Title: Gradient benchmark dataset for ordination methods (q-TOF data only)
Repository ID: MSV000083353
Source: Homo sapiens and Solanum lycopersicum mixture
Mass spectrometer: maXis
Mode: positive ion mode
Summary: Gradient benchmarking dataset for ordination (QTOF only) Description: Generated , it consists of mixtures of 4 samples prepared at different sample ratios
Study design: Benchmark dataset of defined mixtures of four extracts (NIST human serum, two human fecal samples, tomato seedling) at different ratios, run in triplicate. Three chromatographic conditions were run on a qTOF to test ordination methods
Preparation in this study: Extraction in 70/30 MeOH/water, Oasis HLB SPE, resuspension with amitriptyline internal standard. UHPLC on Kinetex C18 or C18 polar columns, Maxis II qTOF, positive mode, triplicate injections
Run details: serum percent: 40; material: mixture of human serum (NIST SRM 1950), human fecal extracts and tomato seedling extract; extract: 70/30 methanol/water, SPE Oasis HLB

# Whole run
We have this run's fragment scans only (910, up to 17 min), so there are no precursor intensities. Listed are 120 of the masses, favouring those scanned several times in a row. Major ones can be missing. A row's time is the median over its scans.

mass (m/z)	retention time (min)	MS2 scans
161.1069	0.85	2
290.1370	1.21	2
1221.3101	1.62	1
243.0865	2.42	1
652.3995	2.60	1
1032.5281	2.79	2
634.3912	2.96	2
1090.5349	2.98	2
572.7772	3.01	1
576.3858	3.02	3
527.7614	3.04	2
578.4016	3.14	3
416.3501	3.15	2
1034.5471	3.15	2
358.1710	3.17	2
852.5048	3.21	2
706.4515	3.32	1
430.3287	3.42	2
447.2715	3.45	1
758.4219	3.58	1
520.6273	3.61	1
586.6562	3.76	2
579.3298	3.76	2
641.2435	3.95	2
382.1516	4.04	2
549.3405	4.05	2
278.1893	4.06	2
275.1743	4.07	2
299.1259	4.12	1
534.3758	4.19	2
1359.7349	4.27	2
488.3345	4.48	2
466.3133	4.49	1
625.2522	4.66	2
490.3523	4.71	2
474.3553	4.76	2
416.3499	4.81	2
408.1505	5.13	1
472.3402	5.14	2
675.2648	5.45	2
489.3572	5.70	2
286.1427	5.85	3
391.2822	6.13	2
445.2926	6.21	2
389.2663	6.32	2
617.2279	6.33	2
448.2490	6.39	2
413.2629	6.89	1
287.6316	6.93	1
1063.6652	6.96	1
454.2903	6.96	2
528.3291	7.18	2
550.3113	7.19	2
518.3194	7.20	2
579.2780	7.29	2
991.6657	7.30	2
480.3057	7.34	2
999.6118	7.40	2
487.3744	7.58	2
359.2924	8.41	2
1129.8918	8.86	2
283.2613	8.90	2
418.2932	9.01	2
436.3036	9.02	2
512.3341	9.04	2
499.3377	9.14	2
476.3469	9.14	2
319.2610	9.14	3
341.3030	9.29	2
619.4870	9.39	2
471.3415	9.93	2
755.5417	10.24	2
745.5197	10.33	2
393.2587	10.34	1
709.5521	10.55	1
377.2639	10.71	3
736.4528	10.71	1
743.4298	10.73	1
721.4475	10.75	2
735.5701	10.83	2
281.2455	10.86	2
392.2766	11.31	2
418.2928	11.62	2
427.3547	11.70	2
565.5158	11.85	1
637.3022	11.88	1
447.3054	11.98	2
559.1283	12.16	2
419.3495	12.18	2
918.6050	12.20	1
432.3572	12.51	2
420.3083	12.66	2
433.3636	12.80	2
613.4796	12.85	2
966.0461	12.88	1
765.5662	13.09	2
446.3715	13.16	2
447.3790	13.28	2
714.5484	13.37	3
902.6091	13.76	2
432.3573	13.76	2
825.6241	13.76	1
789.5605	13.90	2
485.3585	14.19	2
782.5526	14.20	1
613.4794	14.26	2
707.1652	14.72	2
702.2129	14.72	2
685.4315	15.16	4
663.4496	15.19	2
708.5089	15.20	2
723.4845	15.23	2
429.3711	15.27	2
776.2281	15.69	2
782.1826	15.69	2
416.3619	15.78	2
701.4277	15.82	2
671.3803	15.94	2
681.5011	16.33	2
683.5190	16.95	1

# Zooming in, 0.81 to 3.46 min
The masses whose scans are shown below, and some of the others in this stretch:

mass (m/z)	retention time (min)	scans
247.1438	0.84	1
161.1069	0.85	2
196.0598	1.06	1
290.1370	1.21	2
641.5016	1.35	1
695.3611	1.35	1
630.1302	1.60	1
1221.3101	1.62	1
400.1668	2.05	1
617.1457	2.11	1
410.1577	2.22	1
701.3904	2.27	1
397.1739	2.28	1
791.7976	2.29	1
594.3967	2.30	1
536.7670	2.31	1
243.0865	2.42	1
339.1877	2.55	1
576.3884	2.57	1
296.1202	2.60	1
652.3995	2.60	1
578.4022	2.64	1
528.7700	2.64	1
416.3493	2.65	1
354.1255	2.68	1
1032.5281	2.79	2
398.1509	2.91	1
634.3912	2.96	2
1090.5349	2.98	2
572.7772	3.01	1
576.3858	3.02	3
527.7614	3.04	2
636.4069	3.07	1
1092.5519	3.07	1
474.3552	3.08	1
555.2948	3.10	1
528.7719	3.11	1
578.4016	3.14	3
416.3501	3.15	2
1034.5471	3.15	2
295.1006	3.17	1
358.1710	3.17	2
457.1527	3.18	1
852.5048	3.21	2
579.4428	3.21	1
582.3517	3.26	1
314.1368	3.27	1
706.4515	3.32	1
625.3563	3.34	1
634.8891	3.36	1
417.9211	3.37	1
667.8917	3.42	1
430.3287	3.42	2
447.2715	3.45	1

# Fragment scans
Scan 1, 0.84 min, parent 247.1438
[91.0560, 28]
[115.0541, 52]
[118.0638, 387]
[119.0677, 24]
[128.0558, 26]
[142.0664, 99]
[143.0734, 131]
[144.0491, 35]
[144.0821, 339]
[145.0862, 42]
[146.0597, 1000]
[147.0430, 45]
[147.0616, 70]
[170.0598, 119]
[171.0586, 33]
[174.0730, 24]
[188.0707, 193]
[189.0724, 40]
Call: Mass differences fit C3H9N to 188.0707. Low-mass fragments fit 115.0541 C9H7+. Formula: undetermined. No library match.

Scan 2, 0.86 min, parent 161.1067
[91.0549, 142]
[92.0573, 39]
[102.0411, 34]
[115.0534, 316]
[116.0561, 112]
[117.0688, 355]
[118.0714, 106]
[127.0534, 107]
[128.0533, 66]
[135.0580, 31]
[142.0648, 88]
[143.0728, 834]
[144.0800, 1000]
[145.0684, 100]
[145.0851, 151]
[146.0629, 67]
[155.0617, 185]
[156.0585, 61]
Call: Mass differences fit NH3 to 144.0800. Assigned product ions: 144.0800 C10H10N+, 117.0688 C9H9+, 115.0534 C9H7+, 91.0549 C7H7+. Likely Tryptamine, NCCc1c[nH]c2ccccc12 (C10H12N2, [M+H]+).
Ranked candidates for C10H12N2 [M+H]+: Tryptamine, NCCc1c[nH]c2ccccc12: 83%; not listed: 17%

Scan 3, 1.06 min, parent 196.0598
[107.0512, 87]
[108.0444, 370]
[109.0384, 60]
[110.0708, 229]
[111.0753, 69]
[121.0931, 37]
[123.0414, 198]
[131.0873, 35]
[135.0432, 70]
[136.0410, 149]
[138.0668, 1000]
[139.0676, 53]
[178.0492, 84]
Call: [M+H]+ of C9H9NO4; best candidate, uncertain: N-Acetyl Mesalazine, CC(=O)Nc1ccc(O)c(C(=O)O)c1.
Ranked candidates for C9H9NO4 [M+H]+: N-Acetyl Mesalazine, CC(=O)Nc1ccc(O)c(C(=O)O)c1: 59%; 4-acetamidosalicylic acid, CC(=O)Nc1ccc(C(=O)O)c(O)c1: 4%; not listed: 37%

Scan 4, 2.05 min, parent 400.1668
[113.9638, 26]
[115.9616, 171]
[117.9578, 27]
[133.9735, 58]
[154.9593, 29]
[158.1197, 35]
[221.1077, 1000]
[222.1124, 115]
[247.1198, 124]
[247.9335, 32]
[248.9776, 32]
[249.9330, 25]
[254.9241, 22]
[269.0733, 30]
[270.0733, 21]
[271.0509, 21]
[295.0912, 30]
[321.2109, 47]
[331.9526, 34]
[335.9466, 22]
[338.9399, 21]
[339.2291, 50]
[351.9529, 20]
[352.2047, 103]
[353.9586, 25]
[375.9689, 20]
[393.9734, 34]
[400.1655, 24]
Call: Likely Quetiapine Sulfoxide, [O-][S+]1c2ccccc2N=C(N2CCN(CCOCCO)CC2)c2ccccc21 (C21H25N3O3S, [M+H]+). A better scan would help confirm this.
Ranked candidates for C21H25N3O3S [M+H]+: Quetiapine Sulfoxide, [O-][S+]1c2ccccc2N=C(N2CCN(CCOCCO)CC2)c2ccccc21: 73%; [O-][N+]1(CCOCCO)CCN(C2=Nc3ccccc3Sc3ccccc32)CC1: 6%; not listed: 21%

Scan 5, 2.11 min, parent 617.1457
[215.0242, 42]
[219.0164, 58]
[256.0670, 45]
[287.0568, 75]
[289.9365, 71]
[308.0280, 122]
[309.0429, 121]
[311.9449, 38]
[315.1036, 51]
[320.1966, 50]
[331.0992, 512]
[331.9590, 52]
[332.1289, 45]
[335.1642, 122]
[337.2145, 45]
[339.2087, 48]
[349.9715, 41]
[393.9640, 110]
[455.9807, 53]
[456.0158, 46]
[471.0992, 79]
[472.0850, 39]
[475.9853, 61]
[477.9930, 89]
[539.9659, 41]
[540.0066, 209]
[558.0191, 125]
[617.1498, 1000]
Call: Assigned product ions: 335.1642 C22H23O3+, 331.0992 C12H20NaO9+. [M+Na]+ of C27H30O15; a weak lead is kaempferol-3-O-rutinoside, CC1OC(OCC2OC(Oc3c(-c4ccc(O)cc4)oc4cc(O)cc(O)c4c3=O)C(O)C(O)C2O)C(O)C(O)C1O or something close to it.
Ranked candidates for C27H30O15 [M+Na]+: kaempferol-3-O-rutinoside, CC1OC(OCC2OC(Oc3c(-c4ccc(O)cc4)oc4cc(O)cc(O)c4c3=O)C(O)C(O)C2O)C(O)C(O)C1O: 37%; CC1OC(OC2C(Oc3c(-c4ccc(O)c(O)c4)oc4cccc(O)c4c3=O)OC(CO)C(O)C2O)C(O)C(O)C1O: 3%; not listed: 60%

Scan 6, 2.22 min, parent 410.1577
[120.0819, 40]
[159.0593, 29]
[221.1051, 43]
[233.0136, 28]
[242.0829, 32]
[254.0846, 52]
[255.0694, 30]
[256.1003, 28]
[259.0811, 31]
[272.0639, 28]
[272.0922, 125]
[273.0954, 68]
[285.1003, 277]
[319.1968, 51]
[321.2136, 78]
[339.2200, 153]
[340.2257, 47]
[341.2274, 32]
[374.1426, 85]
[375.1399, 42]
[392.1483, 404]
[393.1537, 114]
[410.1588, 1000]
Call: Mass differences fit H2O to 392.1483. Likely formula C23H23NO6 ([M+H]+, ion C23H24NO6+). A better scan would help confirm this.

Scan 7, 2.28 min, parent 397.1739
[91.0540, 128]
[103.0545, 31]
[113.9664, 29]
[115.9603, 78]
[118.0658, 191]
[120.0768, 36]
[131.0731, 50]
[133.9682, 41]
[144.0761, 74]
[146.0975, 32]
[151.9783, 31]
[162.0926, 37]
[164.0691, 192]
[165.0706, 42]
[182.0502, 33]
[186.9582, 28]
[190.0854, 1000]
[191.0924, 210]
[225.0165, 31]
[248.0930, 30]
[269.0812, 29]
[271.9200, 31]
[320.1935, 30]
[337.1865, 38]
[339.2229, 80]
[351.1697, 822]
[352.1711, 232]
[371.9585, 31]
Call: Mass differences fit CH2O2 to 351.1697. [M+H]+ of C22H24N2O5; a weak lead is Benazeprilat, O=C(O)CN1C(=O)C(NC(CCc2ccccc2)C(=O)O)CCc2ccccc21 or something close to it. A better scan would help confirm this.

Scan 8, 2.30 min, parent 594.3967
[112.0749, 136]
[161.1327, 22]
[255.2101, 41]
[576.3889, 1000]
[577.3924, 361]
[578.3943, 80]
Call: Mass differences fit H2O to 576.3889. Fragment formulas: 576.3889 C33H54NO7+, 255.2101 C19H27+, 112.0749 C6H10NO+. Ion formula probably C33H56NO8+. Class: Steroids and steroid derivatives.

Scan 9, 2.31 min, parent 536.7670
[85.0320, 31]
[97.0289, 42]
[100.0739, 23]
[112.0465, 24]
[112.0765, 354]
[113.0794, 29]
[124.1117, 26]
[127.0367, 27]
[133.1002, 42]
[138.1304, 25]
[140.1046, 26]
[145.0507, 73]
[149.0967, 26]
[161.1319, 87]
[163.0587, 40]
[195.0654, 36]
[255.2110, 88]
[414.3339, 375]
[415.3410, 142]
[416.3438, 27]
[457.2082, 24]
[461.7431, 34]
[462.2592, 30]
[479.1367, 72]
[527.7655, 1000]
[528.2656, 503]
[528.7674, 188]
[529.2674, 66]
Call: Low-mass fragments fit 161.1319 C12H17+, 145.0507 C7H5N4+. Formula: undetermined. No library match.

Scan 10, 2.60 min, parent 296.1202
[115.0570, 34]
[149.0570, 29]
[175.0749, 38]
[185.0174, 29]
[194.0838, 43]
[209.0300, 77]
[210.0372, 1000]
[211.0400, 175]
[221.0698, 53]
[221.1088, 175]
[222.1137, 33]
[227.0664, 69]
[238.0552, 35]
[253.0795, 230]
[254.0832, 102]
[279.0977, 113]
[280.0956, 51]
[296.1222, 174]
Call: Likely c1ccc2c(c1)N=C(N1CCNCC1)c1ccccc1S2 (C17H17N3S, [M+H]+). A better scan would help confirm this.
Ranked candidates for C17H17N3S [M+H]+: c1ccc2c(c1)N=C(N1CCNCC1)c1ccccc1S2: 85%; not listed: 15%

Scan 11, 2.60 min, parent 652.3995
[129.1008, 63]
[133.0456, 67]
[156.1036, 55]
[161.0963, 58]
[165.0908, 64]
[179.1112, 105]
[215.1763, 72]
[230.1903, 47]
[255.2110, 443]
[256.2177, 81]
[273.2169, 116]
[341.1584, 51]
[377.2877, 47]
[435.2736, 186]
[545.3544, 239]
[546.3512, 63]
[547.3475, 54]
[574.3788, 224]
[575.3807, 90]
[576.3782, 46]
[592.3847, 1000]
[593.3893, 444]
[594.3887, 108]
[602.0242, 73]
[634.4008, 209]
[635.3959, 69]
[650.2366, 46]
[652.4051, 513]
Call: Fragment formulas: 592.3847 C33H54NO8+, 435.2736 C25H39O6+, 255.2110 C19H27+. Likely formula C35H57NO10 ([M+H]+, ion C35H58NO10+).
Ranked candidates for C35H57NO10 [M+H]+: CC(=O)OC1CC(CO)CNC12OC1CC3C4CCC5CC(OC6OC(CO)C(O)C(O)C6O)CCC5(C)C4CCC3(C)C1C2C (in silico): 21%; not listed: 79%

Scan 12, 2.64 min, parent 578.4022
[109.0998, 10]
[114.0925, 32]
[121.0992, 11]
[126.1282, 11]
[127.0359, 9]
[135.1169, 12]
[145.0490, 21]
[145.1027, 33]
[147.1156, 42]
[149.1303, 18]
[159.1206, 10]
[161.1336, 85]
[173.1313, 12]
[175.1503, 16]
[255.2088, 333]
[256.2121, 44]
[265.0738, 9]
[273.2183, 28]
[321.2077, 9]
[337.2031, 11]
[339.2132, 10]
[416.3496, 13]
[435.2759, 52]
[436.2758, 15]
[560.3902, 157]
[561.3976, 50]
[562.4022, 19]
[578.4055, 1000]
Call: Ion formula C33H56NO7+; adduct and structure open. A better scan would help confirm this.

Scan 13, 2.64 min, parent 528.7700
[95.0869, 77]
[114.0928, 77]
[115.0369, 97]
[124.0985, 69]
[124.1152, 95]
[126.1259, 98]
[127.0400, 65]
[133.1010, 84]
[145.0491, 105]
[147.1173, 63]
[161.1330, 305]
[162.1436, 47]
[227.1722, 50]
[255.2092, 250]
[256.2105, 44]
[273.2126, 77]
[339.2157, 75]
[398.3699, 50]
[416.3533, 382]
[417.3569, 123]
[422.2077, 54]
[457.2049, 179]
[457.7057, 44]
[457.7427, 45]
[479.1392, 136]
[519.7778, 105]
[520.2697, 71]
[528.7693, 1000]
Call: Low-mass fragments fit 161.1330 C12H17+, 147.1173 C11H15+, 133.1010 C10H13+. Formula: undetermined. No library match.

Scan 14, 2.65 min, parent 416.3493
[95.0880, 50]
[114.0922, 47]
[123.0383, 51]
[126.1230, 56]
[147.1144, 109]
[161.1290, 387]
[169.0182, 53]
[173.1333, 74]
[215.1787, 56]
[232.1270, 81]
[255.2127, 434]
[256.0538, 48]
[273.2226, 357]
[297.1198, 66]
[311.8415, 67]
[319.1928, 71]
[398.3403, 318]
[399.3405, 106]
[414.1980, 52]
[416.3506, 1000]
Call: Mass differences fit H2O to 398.3403. Ion formula C27H46NO2+; adduct and structure open. A better scan would help confirm this.

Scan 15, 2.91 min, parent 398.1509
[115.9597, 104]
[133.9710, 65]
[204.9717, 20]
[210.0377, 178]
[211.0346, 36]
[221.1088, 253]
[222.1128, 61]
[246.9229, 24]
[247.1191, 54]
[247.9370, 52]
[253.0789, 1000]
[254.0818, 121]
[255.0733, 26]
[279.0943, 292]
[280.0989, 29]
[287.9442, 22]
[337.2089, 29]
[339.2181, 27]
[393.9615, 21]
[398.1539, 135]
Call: Likely O=C(O)COCCN1CCN(C2=Nc3ccccc3Sc3ccccc32)CC1 (C21H23N3O3S, [M+H]+). Class: Benzothiazepines.
Ranked candidates for C21H23N3O3S [M+H]+: O=C(O)COCCN1CCN(C2=Nc3ccccc3Sc3ccccc32)CC1: 72%; not listed: 28%

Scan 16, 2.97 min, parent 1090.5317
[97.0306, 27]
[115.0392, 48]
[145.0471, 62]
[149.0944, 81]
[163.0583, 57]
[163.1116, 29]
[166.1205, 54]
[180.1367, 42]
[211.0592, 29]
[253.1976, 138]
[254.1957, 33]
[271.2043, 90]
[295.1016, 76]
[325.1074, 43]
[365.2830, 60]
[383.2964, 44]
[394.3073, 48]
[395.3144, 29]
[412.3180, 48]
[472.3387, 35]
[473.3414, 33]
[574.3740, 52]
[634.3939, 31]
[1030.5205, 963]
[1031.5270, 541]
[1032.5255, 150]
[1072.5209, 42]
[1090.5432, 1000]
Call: Likely formula C52H83NO23 ([M+H]+, ion C52H84NO23+).
Ranked candidates for C52H83NO23 [M+H]+: CC(=O)OC1CC(C)CNC12OC1CC3C4CC=C5CC(OC6OC(CO)C(OC7OC(CO)C(O)C(OC8OCC(O)C(O)C8O)C7OC7OC(CO)C(O)C(O)C7O)C(O)C6O)CCC5(C)C4CCC3(C)C1C2C (in silico): 20%; not listed: 80%

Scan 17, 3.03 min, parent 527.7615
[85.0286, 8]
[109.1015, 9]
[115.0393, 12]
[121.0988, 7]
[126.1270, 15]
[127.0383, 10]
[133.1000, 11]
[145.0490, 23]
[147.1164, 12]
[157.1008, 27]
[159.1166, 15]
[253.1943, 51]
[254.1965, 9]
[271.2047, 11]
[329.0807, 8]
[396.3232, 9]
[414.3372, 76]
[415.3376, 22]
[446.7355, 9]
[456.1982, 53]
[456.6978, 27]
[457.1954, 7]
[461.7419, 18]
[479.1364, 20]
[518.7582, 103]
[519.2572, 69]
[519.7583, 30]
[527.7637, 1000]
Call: Low-mass fragments fit 159.1166 C12H15+, 157.1008 C12H13+, 147.1164 C11H15+, 126.1270 C8H16N+, 115.0393 C5H7O3+. Formula: undetermined. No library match.

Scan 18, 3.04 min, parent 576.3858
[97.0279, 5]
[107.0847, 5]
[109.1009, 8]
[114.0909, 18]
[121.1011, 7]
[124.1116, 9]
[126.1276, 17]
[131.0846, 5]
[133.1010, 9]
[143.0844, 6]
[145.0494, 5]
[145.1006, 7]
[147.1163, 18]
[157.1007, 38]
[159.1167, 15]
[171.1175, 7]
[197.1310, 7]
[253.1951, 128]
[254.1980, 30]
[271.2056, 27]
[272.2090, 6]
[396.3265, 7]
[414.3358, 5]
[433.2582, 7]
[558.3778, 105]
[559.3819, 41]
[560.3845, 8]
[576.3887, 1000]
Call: Mass differences fit H2O to 558.3778. Assigned product ions: 558.3778 C33H52NO6+, 253.1951 C19H25+. [M+H]+ of C33H53NO7; a weak lead is 3beta-{O-glucopyranosyloxy}-22alphaN-spirosol-5-ene, CC1CCC2(NC1)OC1CC3C4CC=C5CC(OC6OC(CO)C(O)C(O)C6O)CCC5(C)C4CCC3(C)C1C2C or something close to it. Class: Steroids and steroid derivatives.

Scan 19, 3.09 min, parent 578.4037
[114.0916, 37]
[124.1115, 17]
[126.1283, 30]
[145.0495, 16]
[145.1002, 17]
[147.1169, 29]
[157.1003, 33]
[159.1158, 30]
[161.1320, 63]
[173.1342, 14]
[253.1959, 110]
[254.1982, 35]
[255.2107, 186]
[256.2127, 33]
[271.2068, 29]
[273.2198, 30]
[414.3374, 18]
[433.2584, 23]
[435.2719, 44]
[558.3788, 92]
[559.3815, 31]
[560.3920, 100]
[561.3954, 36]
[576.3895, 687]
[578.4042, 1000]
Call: Likely formula C33H55NO7 ([M+H]+, ion C33H56NO7+).

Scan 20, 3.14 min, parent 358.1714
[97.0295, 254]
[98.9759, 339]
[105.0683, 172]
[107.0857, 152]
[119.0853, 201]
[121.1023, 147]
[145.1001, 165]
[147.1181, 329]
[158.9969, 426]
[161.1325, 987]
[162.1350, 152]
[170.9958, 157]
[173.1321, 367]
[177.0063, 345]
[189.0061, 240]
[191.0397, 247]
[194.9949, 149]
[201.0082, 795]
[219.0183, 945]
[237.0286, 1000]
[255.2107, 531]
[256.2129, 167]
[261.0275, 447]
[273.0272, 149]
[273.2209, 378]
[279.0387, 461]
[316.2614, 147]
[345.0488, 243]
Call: Likely calcium adduct ion: CaC10H30N4O7+.

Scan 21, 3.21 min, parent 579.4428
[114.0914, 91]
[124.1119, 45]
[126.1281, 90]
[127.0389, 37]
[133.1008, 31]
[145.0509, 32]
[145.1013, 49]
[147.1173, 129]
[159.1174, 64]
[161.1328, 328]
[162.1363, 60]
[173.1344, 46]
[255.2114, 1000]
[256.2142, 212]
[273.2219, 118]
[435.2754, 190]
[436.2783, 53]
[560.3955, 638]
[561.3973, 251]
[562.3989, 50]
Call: Low-mass fragments fit 161.1328 C12H17+, 159.1174 C12H15+, 147.1173 C11H15+, 126.1281 C8H16N+, 114.0914 C6H12NO+. Formula: undetermined. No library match.

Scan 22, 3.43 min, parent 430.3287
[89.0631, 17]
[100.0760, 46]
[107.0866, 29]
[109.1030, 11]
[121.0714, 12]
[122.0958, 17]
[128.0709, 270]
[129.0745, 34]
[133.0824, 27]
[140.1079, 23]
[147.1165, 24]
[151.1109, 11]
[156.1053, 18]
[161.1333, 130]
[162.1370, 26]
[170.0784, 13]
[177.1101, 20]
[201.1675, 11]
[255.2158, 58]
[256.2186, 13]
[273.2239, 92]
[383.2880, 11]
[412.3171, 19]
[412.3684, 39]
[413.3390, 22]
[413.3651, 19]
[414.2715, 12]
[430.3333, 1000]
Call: Ion formula probably C27H44NO3+. A better scan would help confirm this.

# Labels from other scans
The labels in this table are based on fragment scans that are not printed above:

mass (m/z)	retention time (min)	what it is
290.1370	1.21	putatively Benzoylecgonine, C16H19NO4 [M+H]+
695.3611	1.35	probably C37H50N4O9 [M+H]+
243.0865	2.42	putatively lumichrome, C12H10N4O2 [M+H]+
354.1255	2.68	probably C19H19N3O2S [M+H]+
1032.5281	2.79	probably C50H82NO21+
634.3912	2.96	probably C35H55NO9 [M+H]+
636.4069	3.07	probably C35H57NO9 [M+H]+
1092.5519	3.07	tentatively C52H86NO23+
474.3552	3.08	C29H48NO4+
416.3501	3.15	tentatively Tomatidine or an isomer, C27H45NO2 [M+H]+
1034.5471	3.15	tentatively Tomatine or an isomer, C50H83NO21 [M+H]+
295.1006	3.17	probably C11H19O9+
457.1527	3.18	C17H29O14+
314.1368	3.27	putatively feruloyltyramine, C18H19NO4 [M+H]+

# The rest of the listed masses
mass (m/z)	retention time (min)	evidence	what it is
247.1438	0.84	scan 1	unassigned
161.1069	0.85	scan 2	likely Tryptamine, C10H12N2 [M+H]+
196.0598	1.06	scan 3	tentatively N-Acetyl Mesalazine, C9H9NO4 [M+H]+
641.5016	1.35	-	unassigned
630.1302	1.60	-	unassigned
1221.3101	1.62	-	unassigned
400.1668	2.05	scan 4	likely Quetiapine Sulfoxide, C21H25N3O3S [M+H]+
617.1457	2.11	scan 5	tentatively kaempferol-3-O-rutinoside or an isomer, C27H30O15 [M+Na]+
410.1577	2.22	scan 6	probably C23H23NO6 [M+H]+
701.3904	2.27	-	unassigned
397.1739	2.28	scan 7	tentatively Benazeprilat or an isomer, C22H24N2O5 [M+H]+
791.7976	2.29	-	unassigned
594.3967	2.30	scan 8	tentatively C33H56NO8+
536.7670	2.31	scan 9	unassigned
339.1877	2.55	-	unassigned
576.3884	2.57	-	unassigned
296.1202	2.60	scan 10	likely c1ccc2c(c1)N=C(N1CCNCC1)c1ccccc1S2, C17H17N3S [M+H]+
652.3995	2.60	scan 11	probably C35H57NO10 [M+H]+
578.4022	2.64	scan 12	probably C33H56NO7+
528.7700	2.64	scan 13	unassigned
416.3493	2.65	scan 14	probably C27H46NO2+
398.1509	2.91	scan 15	likely O=C(O)COCCN1CCN(C2=Nc3ccccc3Sc3ccccc32)CC1, C21H23N3O3S [M+H]+
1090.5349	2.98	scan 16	probably C52H83NO23 [M+H]+
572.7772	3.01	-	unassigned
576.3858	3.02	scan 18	tentatively 3beta-{O-glucopyranosyloxy}-22alphaN-spirosol-5-ene or an isomer, C33H53NO7 [M+H]+
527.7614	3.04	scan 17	unassigned
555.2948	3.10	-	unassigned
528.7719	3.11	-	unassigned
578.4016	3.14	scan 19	probably C33H55NO7 [M+H]+
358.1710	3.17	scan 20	probably a calcium adduct ion
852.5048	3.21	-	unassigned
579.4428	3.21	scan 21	unassigned
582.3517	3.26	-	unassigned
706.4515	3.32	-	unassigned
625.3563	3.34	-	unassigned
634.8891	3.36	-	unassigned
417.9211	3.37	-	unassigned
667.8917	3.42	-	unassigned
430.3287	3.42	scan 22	tentatively C27H44NO3+
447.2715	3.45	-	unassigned